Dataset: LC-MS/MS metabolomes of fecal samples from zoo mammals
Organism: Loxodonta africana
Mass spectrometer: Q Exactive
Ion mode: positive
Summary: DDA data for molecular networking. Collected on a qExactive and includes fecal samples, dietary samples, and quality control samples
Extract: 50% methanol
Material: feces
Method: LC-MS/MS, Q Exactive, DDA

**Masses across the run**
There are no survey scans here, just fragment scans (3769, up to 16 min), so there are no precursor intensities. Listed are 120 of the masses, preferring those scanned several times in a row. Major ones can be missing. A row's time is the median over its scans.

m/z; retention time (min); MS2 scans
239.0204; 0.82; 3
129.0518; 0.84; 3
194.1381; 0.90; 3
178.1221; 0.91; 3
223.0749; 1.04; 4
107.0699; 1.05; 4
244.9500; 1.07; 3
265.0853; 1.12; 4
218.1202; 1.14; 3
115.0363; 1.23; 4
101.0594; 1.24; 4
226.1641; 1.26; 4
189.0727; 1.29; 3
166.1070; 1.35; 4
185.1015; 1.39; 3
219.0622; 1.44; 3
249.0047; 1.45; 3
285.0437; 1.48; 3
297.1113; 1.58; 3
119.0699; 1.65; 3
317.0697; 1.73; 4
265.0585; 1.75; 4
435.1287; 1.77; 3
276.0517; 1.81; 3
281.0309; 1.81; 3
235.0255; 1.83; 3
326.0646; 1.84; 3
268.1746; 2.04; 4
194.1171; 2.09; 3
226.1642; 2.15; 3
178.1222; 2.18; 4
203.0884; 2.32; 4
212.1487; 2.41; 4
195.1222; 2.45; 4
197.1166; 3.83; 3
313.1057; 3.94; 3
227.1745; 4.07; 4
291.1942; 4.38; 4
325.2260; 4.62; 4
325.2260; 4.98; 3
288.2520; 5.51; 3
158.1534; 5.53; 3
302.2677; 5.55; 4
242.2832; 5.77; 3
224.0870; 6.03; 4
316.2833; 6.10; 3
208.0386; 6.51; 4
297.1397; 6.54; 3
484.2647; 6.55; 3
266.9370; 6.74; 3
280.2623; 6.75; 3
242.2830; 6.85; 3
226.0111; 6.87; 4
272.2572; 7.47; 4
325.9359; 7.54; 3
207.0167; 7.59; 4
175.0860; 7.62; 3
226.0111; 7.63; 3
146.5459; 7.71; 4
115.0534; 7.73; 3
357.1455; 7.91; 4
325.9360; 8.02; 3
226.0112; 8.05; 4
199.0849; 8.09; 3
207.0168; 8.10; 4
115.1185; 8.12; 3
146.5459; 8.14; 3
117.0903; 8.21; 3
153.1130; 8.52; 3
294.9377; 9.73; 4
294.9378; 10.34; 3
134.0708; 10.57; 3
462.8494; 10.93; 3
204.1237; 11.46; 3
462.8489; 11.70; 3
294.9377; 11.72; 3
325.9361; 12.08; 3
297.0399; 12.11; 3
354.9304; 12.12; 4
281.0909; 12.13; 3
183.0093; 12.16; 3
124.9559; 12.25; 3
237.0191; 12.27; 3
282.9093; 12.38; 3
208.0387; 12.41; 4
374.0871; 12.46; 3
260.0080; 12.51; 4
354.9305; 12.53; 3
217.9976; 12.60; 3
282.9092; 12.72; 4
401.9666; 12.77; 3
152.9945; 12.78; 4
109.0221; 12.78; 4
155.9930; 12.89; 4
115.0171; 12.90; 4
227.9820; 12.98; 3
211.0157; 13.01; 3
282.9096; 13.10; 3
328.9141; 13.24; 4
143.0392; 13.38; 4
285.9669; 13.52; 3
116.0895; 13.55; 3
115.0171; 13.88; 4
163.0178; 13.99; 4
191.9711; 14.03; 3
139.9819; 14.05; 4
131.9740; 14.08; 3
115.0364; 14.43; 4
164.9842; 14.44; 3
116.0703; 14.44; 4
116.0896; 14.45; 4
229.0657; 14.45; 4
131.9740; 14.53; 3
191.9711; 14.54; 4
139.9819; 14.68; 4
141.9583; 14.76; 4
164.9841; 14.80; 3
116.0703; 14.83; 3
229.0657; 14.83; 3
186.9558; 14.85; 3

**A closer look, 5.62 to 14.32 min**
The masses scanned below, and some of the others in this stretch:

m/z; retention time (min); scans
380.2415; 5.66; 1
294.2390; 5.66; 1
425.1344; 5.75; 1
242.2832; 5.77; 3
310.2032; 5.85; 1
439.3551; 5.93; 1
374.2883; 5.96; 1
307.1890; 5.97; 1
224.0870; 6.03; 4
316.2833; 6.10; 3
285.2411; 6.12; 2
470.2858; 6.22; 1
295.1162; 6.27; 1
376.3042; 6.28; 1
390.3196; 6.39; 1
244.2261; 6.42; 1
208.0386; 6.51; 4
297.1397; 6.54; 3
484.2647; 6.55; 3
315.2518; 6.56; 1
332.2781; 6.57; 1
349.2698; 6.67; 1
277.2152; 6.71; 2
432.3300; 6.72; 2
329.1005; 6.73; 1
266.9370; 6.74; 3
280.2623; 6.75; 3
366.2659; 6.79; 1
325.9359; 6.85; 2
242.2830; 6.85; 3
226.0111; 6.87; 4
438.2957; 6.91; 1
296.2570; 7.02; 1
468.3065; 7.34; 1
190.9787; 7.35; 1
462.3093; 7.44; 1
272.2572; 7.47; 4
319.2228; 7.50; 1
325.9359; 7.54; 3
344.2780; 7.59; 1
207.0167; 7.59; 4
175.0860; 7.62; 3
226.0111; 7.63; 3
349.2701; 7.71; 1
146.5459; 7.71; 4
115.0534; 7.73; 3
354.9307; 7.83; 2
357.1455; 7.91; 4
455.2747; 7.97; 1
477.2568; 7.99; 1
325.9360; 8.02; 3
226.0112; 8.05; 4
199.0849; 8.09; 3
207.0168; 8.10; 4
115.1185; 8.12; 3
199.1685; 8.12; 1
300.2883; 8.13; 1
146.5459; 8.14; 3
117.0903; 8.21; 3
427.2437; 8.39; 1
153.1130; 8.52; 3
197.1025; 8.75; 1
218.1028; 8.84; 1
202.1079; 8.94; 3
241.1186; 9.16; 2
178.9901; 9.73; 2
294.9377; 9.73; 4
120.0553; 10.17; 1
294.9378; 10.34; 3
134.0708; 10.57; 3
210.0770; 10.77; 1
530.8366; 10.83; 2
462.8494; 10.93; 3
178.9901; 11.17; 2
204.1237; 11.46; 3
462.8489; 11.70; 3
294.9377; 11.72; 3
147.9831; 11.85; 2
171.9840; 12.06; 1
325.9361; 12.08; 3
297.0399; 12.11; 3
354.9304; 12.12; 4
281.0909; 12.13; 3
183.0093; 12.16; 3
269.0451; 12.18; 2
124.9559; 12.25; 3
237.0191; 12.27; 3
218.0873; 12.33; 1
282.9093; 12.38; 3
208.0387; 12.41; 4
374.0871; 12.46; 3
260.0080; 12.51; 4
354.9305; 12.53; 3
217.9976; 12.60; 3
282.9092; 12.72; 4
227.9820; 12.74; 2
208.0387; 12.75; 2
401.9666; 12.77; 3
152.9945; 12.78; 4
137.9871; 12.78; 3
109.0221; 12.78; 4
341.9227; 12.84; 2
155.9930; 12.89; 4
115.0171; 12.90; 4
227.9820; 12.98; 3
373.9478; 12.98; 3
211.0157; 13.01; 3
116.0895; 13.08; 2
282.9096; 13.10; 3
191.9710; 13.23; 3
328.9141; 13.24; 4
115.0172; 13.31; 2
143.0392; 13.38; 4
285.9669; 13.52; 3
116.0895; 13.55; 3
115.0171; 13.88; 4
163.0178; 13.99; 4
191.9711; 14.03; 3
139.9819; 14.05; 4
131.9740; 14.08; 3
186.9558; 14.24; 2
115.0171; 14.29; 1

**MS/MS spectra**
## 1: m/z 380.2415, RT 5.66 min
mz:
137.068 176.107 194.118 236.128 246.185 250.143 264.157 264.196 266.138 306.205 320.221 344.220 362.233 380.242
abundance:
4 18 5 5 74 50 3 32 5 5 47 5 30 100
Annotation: Ion formula C21H34NO5+; adduct and structure open. Estimated probability 1.00.
Annotated peaks:
- m/z 176.107 C11H14NO+
- m/z 194.118 C11H16NO2+
- m/z 236.128 C13H18NO3+
- m/z 246.185 C16H24NO+
- m/z 250.143 C14H20NO3+
- m/z 264.196 C16H26NO2+
- m/z 266.138 C14H20NO4+
- m/z 306.205 C18H28NO3+
- m/z 320.221 C19H30NO3+
- m/z 362.233 C21H32NO4+
- m/z 380.242 C21H34NO5+ (precursor)

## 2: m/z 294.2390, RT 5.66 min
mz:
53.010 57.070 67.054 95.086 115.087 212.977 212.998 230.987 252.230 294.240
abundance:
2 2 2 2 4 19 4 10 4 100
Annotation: Ion formula C16H33NNaO2+; adduct and structure open. This ion alone may not settle the call.

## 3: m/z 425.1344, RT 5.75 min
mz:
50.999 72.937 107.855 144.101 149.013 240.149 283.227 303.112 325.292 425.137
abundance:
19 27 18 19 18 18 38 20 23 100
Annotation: Best ion formula, uncertain: C22H26KO6+. This ion alone may not settle the call.

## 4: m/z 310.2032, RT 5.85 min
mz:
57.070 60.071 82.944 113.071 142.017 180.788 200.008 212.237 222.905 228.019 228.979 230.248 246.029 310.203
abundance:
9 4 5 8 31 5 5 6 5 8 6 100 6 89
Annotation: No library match. Tentative formulas, best first: C14H32NO4S+ 0.22. Precursor loses SO3 to 230.248. By mass alone: 57.070 C4H9+.

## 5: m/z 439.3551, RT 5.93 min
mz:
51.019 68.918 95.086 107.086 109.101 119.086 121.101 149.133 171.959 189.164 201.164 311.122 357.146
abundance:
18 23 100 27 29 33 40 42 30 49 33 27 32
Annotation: Ion formula C30H47O2+; adduct and structure open. Estimated probability 0.99. Likely class: Prenol lipids.
Annotated peaks:
- m/z 95.086 C7H11+
- m/z 107.086 C8H11+
- m/z 109.101 C8H13+
- m/z 119.086 C9H11+
- m/z 121.101 C9H13+
- m/z 149.133 C11H17+
- m/z 189.164 C14H21+
- m/z 201.164 C15H21+

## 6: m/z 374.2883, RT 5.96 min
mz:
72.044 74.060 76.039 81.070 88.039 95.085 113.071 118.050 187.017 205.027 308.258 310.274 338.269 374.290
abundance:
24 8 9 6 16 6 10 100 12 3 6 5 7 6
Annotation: Ion C20H40NO5+, likely [M+H]+ of C20H39NO5; structure open. Estimated probability 0.87.
Annotated peaks:
- m/z 72.044 C3H6NO+
- m/z 74.060 C3H8NO+
- m/z 76.039 C2H6NO2+
- m/z 81.070 C6H9+
- m/z 88.039 C3H6NO2+
- m/z 95.085 C7H11+
- m/z 118.050 C4H8NO3+
- m/z 308.258 C19H34NO2+
- m/z 310.274 C19H36NO2+
- m/z 338.269 C20H36NO3+
- m/z 374.290 C20H40NO5+ (precursor)

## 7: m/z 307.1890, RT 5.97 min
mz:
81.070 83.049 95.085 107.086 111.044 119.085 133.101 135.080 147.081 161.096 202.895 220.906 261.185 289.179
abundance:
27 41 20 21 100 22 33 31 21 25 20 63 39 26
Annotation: Ion formula C18H27O4+; adduct and structure open. Estimated probability 0.99.
Annotated peaks:
- m/z 81.070 C6H9+
- m/z 83.049 C5H7O+
- m/z 95.085 C7H11+
- m/z 107.086 C8H11+
- m/z 111.044 C6H7O2+
- m/z 119.085 C9H11+
- m/z 133.101 C10H13+
- m/z 135.080 C9H11O+
- m/z 147.081 C10H11O+
- m/z 161.096 C11H13O+
- m/z 261.185 C17H25O2+
- m/z 289.179 C18H25O3+

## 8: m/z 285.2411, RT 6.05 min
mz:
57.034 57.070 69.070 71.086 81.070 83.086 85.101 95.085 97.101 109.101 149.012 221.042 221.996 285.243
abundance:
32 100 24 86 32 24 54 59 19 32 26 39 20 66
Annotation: Ion formula C17H33O3+; adduct and structure open. Estimated probability 1.00. Likely class: Glycerolipids.
Annotated peaks:
- m/z 57.034 C3H5O+
- m/z 57.070 C4H9+
- m/z 69.070 C5H9+
- m/z 71.086 C5H11+
- m/z 81.070 C6H9+
- m/z 83.086 C6H11+
- m/z 85.101 C6H13+
- m/z 95.085 C7H11+
- m/z 97.101 C7H13+
- m/z 109.101 C8H13+
- m/z 285.243 C17H33O3+ (precursor)

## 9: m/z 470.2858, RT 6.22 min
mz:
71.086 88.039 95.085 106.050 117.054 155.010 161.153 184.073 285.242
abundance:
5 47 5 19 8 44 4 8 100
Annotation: Best ion formula, uncertain: C21H45NO8P+. Estimated probability 0.51. Likely class: Glycerophospholipids.
Annotated peaks:
- m/z 71.086 C5H11+
- m/z 88.039 C3H6NO2+
- m/z 95.085 C7H11+
- m/z 106.050 C3H8NO3+
- m/z 117.054 C5H9O3+
- m/z 155.010 C3H8O5P+
- m/z 184.073 C5H15NO4P+
- m/z 285.242 C17H33O3+

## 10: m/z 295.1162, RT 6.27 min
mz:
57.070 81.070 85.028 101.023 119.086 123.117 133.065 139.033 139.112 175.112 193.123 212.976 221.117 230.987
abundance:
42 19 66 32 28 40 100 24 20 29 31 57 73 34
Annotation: Best ion formula, uncertain: C15H19O6+. Estimated probability 0.87.
Annotated peaks:
- m/z 57.070 C4H9+
- m/z 81.070 C6H9+
- m/z 85.028 C4H5O2+
- m/z 101.023 C4H5O3+
- m/z 119.086 C9H11+
- m/z 123.117 C9H15+
- m/z 133.065 C9H9O+
- m/z 139.112 C9H15O+
- m/z 175.112 C12H15O+
- m/z 193.123 C12H17O2+
- m/z 221.117 C13H17O3+

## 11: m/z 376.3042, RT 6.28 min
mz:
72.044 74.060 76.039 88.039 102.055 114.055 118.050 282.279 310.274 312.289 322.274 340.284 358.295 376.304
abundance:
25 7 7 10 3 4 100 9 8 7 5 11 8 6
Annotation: Ion formula C20H42NO5+; adduct and structure open. Estimated probability 1.00. Likely class: Carboxylic acids and derivatives.
Annotated peaks:
- m/z 72.044 C3H6NO+
- m/z 74.060 C3H8NO+
- m/z 76.039 C2H6NO2+
- m/z 88.039 C3H6NO2+
- m/z 114.055 C5H8NO2+
- m/z 118.050 C4H8NO3+
- m/z 282.279 C18H36NO+
- m/z 310.274 C19H36NO2+
- m/z 312.289 C19H38NO2+
- m/z 322.274 C20H36NO2+
- m/z 340.284 C20H38NO3+
- m/z 358.295 C20H40NO4+
- m/z 376.304 C20H42NO5+ (precursor)

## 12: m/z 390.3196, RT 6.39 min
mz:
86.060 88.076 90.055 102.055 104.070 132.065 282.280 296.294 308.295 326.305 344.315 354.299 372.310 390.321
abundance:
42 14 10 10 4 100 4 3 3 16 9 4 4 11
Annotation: Ion C21H44NO5+, likely [M+H]+ of C21H43NO5; structure open. Estimated probability 0.97.
Annotated peaks:
- m/z 86.060 C4H8NO+
- m/z 88.076 C4H10NO+
- m/z 90.055 C3H8NO2+
- m/z 102.055 C4H8NO2+
- m/z 132.065 C5H10NO3+
- m/z 326.305 C20H40NO2+
- m/z 390.321 C21H44NO5+ (precursor)
Possible structures for C21H43NO5 [M+H]+ (probability):
- CCCCCCCCCCCCCCC(O)C(O)C(CO)NC(C)C(=O)O (in silico), p=0.18
- other, p=0.82

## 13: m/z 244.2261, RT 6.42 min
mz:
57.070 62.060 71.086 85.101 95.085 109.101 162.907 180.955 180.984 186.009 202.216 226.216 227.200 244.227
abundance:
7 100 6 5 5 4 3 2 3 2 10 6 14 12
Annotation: [M+H]+ of N-lauroylethanolamine (C14H29NO2); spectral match. CCCCCCCCCCCC(=O)NCCO Shorthand NAE 12:0. Chain isomers are possible. Compound class: Organic nitrogen compounds / Organonitrogen compounds.
Annotated peaks:
- m/z 57.070 C4H9+
- m/z 62.060 C2H8NO+
- m/z 71.086 C5H11+
- m/z 95.085 C7H11+
- m/z 109.101 C8H13+
- m/z 226.216 C14H28NO+
- m/z 227.200 C14H27O2+
- m/z 244.227 C14H30NO2+ (precursor)

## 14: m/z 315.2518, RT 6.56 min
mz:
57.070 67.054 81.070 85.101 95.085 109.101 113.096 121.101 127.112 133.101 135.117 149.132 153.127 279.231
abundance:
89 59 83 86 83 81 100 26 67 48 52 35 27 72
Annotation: A weak lead: FA 18:1;O2, C18H34O4, [M+H]+. Estimated probability 0.67.
Annotated peaks:
- m/z 57.070 C4H9+
- m/z 67.054 C5H7+
- m/z 81.070 C6H9+
- m/z 85.101 C6H13+
- m/z 95.085 C7H11+
- m/z 109.101 C8H13+
- m/z 113.096 C7H13O+
- m/z 121.101 C9H13+
- m/z 127.112 C8H15O+
- m/z 133.101 C10H13+
- m/z 135.117 C10H15+
- m/z 149.132 C11H17+
- m/z 153.127 C10H17O+
- m/z 279.231 C18H31O2+

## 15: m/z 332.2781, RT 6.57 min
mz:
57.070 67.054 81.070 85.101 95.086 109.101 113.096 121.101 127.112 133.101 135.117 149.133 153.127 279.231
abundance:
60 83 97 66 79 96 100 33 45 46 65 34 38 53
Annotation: Comes out with scan 14, and the two masses fit one molecule, C18H34O4, as [M+H]+ there and [M+NH4]+ here. So this ion is probably C18H38NO4+.
Annotated peaks:
- m/z 57.070 C4H9+
- m/z 67.054 C5H7+
- m/z 81.070 C6H9+
- m/z 85.101 C6H13+
- m/z 95.086 C7H11+
- m/z 109.101 C8H13+
- m/z 113.096 C7H13O+
- m/z 121.101 C9H13+
- m/z 127.112 C8H15O+
- m/z 133.101 C10H13+
- m/z 135.117 C10H15+
- m/z 149.133 C11H17+
- m/z 153.127 C10H17O+
- m/z 279.231 C18H31O2+

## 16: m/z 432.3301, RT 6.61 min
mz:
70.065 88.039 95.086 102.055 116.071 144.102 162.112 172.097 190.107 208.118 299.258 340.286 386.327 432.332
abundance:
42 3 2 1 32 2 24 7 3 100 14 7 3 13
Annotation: Best ion formula, uncertain: C23H46NO6+. Estimated probability 0.57.
Annotated peaks:
- m/z 70.065 C4H8N+
- m/z 116.071 C5H10NO2+
- m/z 162.112 C7H16NO3+
- m/z 172.097 C8H14NO3+
- m/z 208.118 C8H18NO5+
- m/z 299.258 C18H35O3+
- m/z 432.332 C23H46NO6+ (precursor)

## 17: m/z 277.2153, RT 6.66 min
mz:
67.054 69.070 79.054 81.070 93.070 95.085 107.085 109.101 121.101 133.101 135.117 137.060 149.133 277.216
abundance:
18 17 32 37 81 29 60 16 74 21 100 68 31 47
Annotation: [M+H-H2O]+ of FA 18:3;O, C18H30O3; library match, given at the level the spectrum supports. The places of the oxygens and of any double bond are not determined. Class: fatty acid.
Annotated peaks:
- m/z 67.054 C5H7+
- m/z 69.070 C5H9+
- m/z 79.054 C6H7+
- m/z 81.070 C6H9+
- m/z 93.070 C7H9+
- m/z 95.085 C7H11+
- m/z 107.085 C8H11+
- m/z 109.101 C8H13+
- m/z 121.101 C9H13+
- m/z 133.101 C10H13+
- m/z 135.117 C10H15+
- m/z 137.060 C8H9O2+
- m/z 149.133 C11H17+
- m/z 277.216 C18H29O2+ (precursor)

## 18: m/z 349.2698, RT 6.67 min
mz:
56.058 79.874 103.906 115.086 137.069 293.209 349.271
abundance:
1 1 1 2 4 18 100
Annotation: Ion formula C20H38NaO3+; adduct and structure open. This ion alone may not settle the call. Estimated probability 0.93.
Annotated peaks:
- m/z 293.209 C16H30NaO3+
- m/z 349.271 C20H38NaO3+ (precursor)

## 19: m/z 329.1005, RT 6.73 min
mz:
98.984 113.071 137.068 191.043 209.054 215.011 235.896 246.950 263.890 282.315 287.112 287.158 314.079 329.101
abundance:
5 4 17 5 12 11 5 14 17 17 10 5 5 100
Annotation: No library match. No confident formula. By mass alone: 113.071 C5H9N2O+.

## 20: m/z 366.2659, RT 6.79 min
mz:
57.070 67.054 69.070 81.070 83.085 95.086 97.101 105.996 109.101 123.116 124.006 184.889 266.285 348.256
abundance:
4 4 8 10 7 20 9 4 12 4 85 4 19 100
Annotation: Ion C18H40NO4S+, likely [M+H]+ of C18H39NO4S; structure open. Estimated probability 0.98. Likely class: Organic sulfonic acids and derivatives.
Annotated peaks:
- m/z 57.070 C4H9+
- m/z 69.070 C5H9+
- m/z 81.070 C6H9+
- m/z 83.085 C6H11+
- m/z 95.086 C7H11+
- m/z 97.101 C7H13+
- m/z 109.101 C8H13+
- m/z 124.006 C2H6NO3S+
- m/z 266.285 C18H36N+
- m/z 348.256 C18H38NO3S+
Possible structures for C18H39NO4S [M+H]+ (probability):
- 2-amino-3-hydroxy-octadecane-1-sulfonate, CCCCCCCCCCCCCCCC(O)C(N)CS(=O)(=O)O, p=0.49
- other, p=0.51

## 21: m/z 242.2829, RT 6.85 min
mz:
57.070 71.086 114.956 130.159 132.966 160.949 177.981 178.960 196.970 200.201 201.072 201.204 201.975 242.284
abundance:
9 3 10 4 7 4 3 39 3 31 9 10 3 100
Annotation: Ion formula C16H36N+; adduct and structure open. This scan alone may not settle the call.

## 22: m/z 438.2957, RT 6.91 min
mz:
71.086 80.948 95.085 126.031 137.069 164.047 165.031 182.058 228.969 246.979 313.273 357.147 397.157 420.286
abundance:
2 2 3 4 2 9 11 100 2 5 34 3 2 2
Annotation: Ion C21H45NO6P+, likely [M+H]+ of C21H44NO6P; structure open. Estimated probability 0.93.
Annotated peaks:
- m/z 164.047 C5H11NO3P+
- m/z 165.031 C5H10O4P+
- m/z 182.058 C5H13NO4P+
- m/z 313.273 C19H37O3+

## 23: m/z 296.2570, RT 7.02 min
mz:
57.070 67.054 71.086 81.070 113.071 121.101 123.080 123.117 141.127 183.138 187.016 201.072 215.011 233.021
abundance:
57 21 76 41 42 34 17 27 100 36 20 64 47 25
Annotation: Ion formula C18H34NO2+; adduct and structure open. Estimated probability 0.99.
Annotated peaks:
- m/z 57.070 C4H9+
- m/z 67.054 C5H7+
- m/z 71.086 C5H11+
- m/z 81.070 C6H9+
- m/z 121.101 C9H13+
- m/z 123.080 C8H11O+
- m/z 123.117 C9H15+
- m/z 141.127 C9H17O+
- m/z 183.138 C11H19O2+

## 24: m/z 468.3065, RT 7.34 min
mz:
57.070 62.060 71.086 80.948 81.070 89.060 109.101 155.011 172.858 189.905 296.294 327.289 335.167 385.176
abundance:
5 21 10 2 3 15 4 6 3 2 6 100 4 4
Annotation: Fragments are those of a lysophosphatidylethanolamine. Mass fits LPE 17:0, C22H46NO7P, as [M+H]+.
Annotated peaks:
- m/z 57.070 C4H9+
- m/z 62.060 C2H8NO+
- m/z 71.086 C5H11+
- m/z 89.060 C4H9O2+
- m/z 155.011 C3H8O5P+
- m/z 296.294 C19H38NO+
- m/z 327.289 C20H39O3+

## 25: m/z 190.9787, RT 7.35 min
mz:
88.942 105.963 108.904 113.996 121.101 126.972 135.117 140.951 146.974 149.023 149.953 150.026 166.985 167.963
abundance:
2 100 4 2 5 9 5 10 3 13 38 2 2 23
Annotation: Likely inorganic or metal-containing ion. Estimated probability 0.80.

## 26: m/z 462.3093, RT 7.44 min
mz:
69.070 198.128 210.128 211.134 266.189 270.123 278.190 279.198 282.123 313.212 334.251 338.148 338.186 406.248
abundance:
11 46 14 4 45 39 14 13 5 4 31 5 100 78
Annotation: Level 3: C29H39N3O2 | [M+H]+ | echinulin or isomer | C=CC(C)(C)c1[nH]c2c(CC=C(C)C)cc(CC=C(C)C)cc2c1CC1NC(=O)C(C)NC1=O. (Organic acids and derivatives > Carboxylic acids and derivatives).
Annotated peaks:
- m/z 198.128 C14H16N+
- m/z 210.128 C15H16N+
- m/z 270.123 C15H16N3O2+
- m/z 278.190 C20H24N+
- m/z 279.198 C20H25N+•
- m/z 282.123 C16H16N3O2+
- m/z 338.186 C20H24N3O2+
- m/z 406.248 C25H32N3O2+

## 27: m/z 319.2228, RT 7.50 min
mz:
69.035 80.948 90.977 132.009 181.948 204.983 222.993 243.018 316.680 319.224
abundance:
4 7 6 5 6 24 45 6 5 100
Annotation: Ion formula C18H32NaO3+; adduct and structure open. This ion alone may not settle the call.

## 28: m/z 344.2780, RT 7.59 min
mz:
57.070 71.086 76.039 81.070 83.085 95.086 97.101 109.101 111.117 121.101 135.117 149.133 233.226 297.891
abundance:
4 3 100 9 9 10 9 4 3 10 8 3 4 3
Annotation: Ion formula C19H38NO4+; adduct and structure open. Estimated probability 1.00. Likely class: Carboxylic acids and derivatives.
Annotated peaks:
- m/z 76.039 C2H6NO2+
- m/z 81.070 C6H9+
- m/z 83.085 C6H11+
- m/z 95.086 C7H11+
- m/z 97.101 C7H13+
- m/z 121.101 C9H13+
- m/z 135.117 C10H15+

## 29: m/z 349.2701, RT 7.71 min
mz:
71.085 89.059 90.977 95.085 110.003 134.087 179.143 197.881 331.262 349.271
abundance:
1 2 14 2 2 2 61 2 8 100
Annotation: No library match. Tentative formulas, best first: C20H38NaO3+ 0.08.

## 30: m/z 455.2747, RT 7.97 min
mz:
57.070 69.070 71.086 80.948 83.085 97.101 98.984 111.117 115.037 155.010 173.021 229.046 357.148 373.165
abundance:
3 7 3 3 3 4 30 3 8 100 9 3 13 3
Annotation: Ion C21H44O8P+, likely [M+H]+ of C21H43O8P; structure open. Estimated probability 0.96. Likely class: Glycerophospholipids.
Annotated peaks:
- m/z 69.070 C5H9+
- m/z 98.984 H4O4P+
- m/z 155.010 C3H8O5P+
- m/z 173.021 C3H10O6P+

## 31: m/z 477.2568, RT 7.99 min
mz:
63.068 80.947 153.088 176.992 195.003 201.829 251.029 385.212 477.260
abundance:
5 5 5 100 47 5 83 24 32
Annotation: Elutes with scan 30, and the two masses fit one molecule, C21H43O8P, as [M+H]+ there and [M+Na]+ here. A weak lead: LPG O-15:1, C21H43O8P, [M+Na]+. Estimated probability 0.60.
Annotated peaks:
- m/z 153.088 C7H14NaO2+
- m/z 176.992 C3H7NaO5P+
- m/z 195.003 C3H9NaO6P+
- m/z 251.029 C6H13NaO7P+
- m/z 385.212 C18H35NaO5P+
- m/z 477.260 C21H43NaO8P+ (precursor)

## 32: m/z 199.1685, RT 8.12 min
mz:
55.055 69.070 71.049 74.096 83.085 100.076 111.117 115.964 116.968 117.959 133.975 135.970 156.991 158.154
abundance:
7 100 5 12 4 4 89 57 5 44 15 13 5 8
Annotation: Ion formula C12H23O2+; adduct and structure open. Estimated probability 0.95.
Annotated peaks:
- m/z 55.055 C4H7+
- m/z 69.070 C5H9+
- m/z 71.049 C4H7O+
- m/z 111.117 C8H15+

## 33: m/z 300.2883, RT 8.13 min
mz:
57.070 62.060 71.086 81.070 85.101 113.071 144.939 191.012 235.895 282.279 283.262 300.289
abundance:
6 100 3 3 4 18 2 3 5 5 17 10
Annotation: Level 2: Palmitoylethanolamide | C18H37NO2 | [M+H]+ | C(CCC)CCCCCCCCCCCC(=O)NCCO In shorthand, NAE 16:0. The spectrum does not place double bonds or branches. Compound class: Organic acids and derivatives / Carboximidic acids and derivatives.
Annotated peaks:
- m/z 57.070 C4H9+
- m/z 62.060 C2H8NO+
- m/z 71.086 C5H11+
- m/z 81.070 C6H9+
- m/z 85.101 C6H13+
- m/z 282.279 C18H36NO+
- m/z 283.262 C18H35O2+
- m/z 300.289 C18H38NO2+ (precursor)

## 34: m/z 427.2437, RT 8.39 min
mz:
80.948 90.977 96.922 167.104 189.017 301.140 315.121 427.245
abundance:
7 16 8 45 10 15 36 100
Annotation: Ion C24H36NaO5+, likely [M+Na]+ of C24H36O5; structure open. Estimated probability 0.93. Likely class: Benzene and substituted derivatives.
Annotated peaks:
- m/z 167.104 C8H16NaO2+
- m/z 189.017 C8H6NaO4+
- m/z 301.140 C16H22NaO4+
- m/z 315.121 C16H20NaO5+
- m/z 427.245 C24H36NaO5+ (precursor)
Possible structures for C24H36O5 [M+Na]+ (probability):
- CCCCC(CC)COC(=O)c1ccccc1C(=O)OCC(CC)CCC(C)=O (in silico), p=0.14
- 2-O-octanoyl 1-O-octyl benzene-1,2-dicarboxylate, CCCCCCCCOC(=O)c1ccccc1C(=O)OC(=O)CCCCCCC, p=0.12
- other, p=0.74

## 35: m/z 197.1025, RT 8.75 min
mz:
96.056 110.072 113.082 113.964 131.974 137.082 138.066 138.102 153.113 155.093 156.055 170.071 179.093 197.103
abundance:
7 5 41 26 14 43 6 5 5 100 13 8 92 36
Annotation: Ion C8H13N4O2+, likely [M+H]+ of C8H12N4O2; structure open. Estimated probability 0.95.
Annotated peaks:
- m/z 96.056 C4H6N3+
- m/z 110.072 C5H8N3+
- m/z 113.082 C4H9N4+
- m/z 137.082 C6H9N4+
- m/z 138.066 C6H8N3O+
- m/z 138.102 C7H12N3+
- m/z 153.113 C7H13N4+
- m/z 155.093 C6H11N4O+
- m/z 179.093 C8H11N4O+
- m/z 197.103 C8H13N4O2+ (precursor)

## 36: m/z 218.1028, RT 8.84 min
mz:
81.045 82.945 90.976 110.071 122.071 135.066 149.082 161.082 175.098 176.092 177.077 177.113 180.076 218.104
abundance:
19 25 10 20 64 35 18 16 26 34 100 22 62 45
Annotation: Ion formula C10H12N5O+; adduct and structure open. This ion alone may not settle the call. Estimated probability 0.93.
Annotated peaks:
- m/z 81.045 C4H5N2+
- m/z 110.071 C5H8N3+
- m/z 122.071 C6H8N3+
- m/z 135.066 C6H7N4+
- m/z 149.082 C7H9N4+
- m/z 161.082 C8H9N4+
- m/z 175.098 C9H11N4+
- m/z 177.077 C8H9N4O+
- m/z 218.104 C10H12N5O+ (precursor)

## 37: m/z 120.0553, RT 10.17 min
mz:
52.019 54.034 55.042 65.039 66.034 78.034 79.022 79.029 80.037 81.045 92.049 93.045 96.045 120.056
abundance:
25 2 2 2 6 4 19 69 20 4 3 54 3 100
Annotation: Ion formula C6H6N3+; adduct and structure open. Estimated probability 1.00.
Annotated peaks:
- m/z 52.019 C3H2N+
- m/z 66.034 C4H4N+
- m/z 78.034 C5H4N+
- m/z 79.029 C4H3N2+
- m/z 80.037 C4H4N2+•
- m/z 81.045 C4H5N2+
- m/z 93.045 C5H5N2+
- m/z 120.056 C6H6N3+ (precursor)

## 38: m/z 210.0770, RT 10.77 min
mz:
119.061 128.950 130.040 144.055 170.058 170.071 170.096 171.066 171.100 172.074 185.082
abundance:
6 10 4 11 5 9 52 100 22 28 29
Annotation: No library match. No confident formula.

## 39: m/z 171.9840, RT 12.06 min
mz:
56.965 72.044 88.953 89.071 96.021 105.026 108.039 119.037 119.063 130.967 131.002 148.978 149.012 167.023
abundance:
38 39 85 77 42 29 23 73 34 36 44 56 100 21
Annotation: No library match. No confident formula.

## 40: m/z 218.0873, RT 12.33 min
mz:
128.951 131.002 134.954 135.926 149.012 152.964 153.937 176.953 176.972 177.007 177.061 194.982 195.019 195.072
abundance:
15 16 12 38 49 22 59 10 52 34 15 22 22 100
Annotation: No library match. No confident formula.

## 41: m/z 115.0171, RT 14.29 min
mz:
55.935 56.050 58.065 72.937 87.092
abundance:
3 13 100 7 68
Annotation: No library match. No confident formula.

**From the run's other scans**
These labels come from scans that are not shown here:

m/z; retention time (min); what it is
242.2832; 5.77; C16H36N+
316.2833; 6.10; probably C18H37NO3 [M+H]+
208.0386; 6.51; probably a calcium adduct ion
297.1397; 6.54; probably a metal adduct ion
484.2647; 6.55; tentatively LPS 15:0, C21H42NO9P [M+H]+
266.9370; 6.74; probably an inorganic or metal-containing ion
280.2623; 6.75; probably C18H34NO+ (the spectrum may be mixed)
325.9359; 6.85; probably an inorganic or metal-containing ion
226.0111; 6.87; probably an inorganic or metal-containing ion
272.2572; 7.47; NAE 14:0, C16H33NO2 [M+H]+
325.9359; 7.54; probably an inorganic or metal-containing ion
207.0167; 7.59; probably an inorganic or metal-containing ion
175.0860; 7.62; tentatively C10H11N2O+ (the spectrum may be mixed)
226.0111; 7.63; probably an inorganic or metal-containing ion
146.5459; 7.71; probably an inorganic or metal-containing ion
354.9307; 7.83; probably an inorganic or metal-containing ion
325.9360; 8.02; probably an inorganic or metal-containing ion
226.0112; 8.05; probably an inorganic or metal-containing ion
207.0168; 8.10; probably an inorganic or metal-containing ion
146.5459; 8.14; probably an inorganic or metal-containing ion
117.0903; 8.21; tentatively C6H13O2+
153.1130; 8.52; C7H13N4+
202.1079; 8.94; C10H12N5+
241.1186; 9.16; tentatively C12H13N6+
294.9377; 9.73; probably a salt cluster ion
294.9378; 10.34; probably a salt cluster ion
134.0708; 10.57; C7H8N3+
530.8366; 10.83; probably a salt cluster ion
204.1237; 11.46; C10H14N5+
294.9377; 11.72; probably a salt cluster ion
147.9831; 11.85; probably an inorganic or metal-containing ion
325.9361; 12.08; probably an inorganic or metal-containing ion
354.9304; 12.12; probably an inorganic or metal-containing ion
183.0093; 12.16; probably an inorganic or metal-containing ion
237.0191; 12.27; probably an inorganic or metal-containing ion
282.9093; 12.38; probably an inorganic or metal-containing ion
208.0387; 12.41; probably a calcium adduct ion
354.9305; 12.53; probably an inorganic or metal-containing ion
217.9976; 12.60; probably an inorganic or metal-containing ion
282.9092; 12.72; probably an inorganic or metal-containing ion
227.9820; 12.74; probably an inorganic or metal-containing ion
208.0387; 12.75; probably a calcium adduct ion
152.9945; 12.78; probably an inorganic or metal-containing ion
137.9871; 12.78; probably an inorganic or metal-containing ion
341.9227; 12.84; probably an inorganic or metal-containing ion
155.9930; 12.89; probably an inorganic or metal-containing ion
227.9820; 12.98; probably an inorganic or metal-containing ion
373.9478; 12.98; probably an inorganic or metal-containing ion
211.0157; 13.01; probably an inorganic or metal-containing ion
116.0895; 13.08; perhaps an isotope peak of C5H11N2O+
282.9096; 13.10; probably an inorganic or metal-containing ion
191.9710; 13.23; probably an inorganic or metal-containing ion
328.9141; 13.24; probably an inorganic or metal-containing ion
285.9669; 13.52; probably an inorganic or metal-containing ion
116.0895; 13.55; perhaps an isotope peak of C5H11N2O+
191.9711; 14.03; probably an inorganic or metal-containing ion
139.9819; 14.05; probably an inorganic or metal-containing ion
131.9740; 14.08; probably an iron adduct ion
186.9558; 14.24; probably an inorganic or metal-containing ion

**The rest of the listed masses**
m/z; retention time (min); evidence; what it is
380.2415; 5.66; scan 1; C21H34NO5+
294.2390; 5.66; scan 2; probably C16H33NNaO2+
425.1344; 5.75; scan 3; tentatively C22H26KO6+
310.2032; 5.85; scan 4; unlabelled
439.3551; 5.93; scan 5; C30H47O2+
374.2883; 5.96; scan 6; probably C20H39NO5 [M+H]+
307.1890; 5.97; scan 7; C18H27O4+
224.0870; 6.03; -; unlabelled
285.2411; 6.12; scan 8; C17H33O3+
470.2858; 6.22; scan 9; tentatively C21H45NO8P+
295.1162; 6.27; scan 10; tentatively C15H19O6+
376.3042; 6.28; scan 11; C20H42NO5+
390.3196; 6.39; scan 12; probably C21H43NO5 [M+H]+
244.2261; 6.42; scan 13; putatively N-lauroylethanolamine or an isomer, C14H29NO2 [M+H]+
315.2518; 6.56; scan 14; tentatively FA 18:1;O2, C18H34O4 [M+H]+
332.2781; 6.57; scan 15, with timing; probably [M+NH4]+ of the molecule that gives 315.2518 (tentatively FA 18:1;O2)
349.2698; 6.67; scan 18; probably C20H38NaO3+
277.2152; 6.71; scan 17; putatively FA 18:3;O, C18H30O3 [M+H-H2O]+
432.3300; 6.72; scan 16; tentatively C23H46NO6+
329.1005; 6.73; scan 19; unlabelled
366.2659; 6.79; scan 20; probably C18H39NO4S [M+H]+
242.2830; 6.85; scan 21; probably C16H36N+
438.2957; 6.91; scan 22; probably C21H44NO6P [M+H]+
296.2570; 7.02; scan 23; C18H34NO2+
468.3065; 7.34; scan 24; LPE 17:0, C22H46NO7P [M+H]+
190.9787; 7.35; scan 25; probably an inorganic or metal-containing ion
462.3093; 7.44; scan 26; tentatively echinulin or an isomer, C29H39N3O2 [M+H]+
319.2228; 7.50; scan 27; probably C18H32NaO3+
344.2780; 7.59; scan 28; C19H38NO4+
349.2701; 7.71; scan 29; unlabelled
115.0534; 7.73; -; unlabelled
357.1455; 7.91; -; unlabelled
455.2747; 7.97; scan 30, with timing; probably [M+H]+ of the molecule that gives 477.2568 (tentatively LPG O-15:1)
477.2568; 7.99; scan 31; tentatively LPG O-15:1, C21H43O8P [M+Na]+
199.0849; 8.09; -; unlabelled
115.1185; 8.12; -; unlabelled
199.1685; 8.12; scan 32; C12H23O2+
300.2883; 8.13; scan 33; putatively Palmitoylethanolamide or an isomer, C18H37NO2 [M+H]+
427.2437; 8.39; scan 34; probably C24H36O5 [M+Na]+
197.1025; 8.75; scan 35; probably C8H12N4O2 [M+H]+
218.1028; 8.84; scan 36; probably C10H12N5O+
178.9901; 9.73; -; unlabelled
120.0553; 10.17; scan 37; C6H6N3+
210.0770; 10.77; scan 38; unlabelled
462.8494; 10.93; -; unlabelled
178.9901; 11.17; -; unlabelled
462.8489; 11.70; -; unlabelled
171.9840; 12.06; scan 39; unlabelled
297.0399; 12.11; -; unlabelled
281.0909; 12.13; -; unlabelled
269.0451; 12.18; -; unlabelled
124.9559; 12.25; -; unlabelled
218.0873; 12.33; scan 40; unlabelled
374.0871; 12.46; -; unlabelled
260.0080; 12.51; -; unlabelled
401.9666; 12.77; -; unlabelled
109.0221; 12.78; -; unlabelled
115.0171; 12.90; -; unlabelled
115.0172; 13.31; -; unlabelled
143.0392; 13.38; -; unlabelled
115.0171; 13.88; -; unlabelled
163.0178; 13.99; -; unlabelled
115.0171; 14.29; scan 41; unlabelled

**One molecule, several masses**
- At 6.56 min, 2 masses probably come from one molecule, tentatively FA 18:1;O2 (C18H34O4): 315.2518 [M+H]+ and 332.2781 [M+NH4]+.
- At 7.99 min, 2 masses probably come from one molecule, tentatively LPG O-15:1 (C21H43O8P): 477.2568 [M+Na]+ and 455.2747 [M+H]+.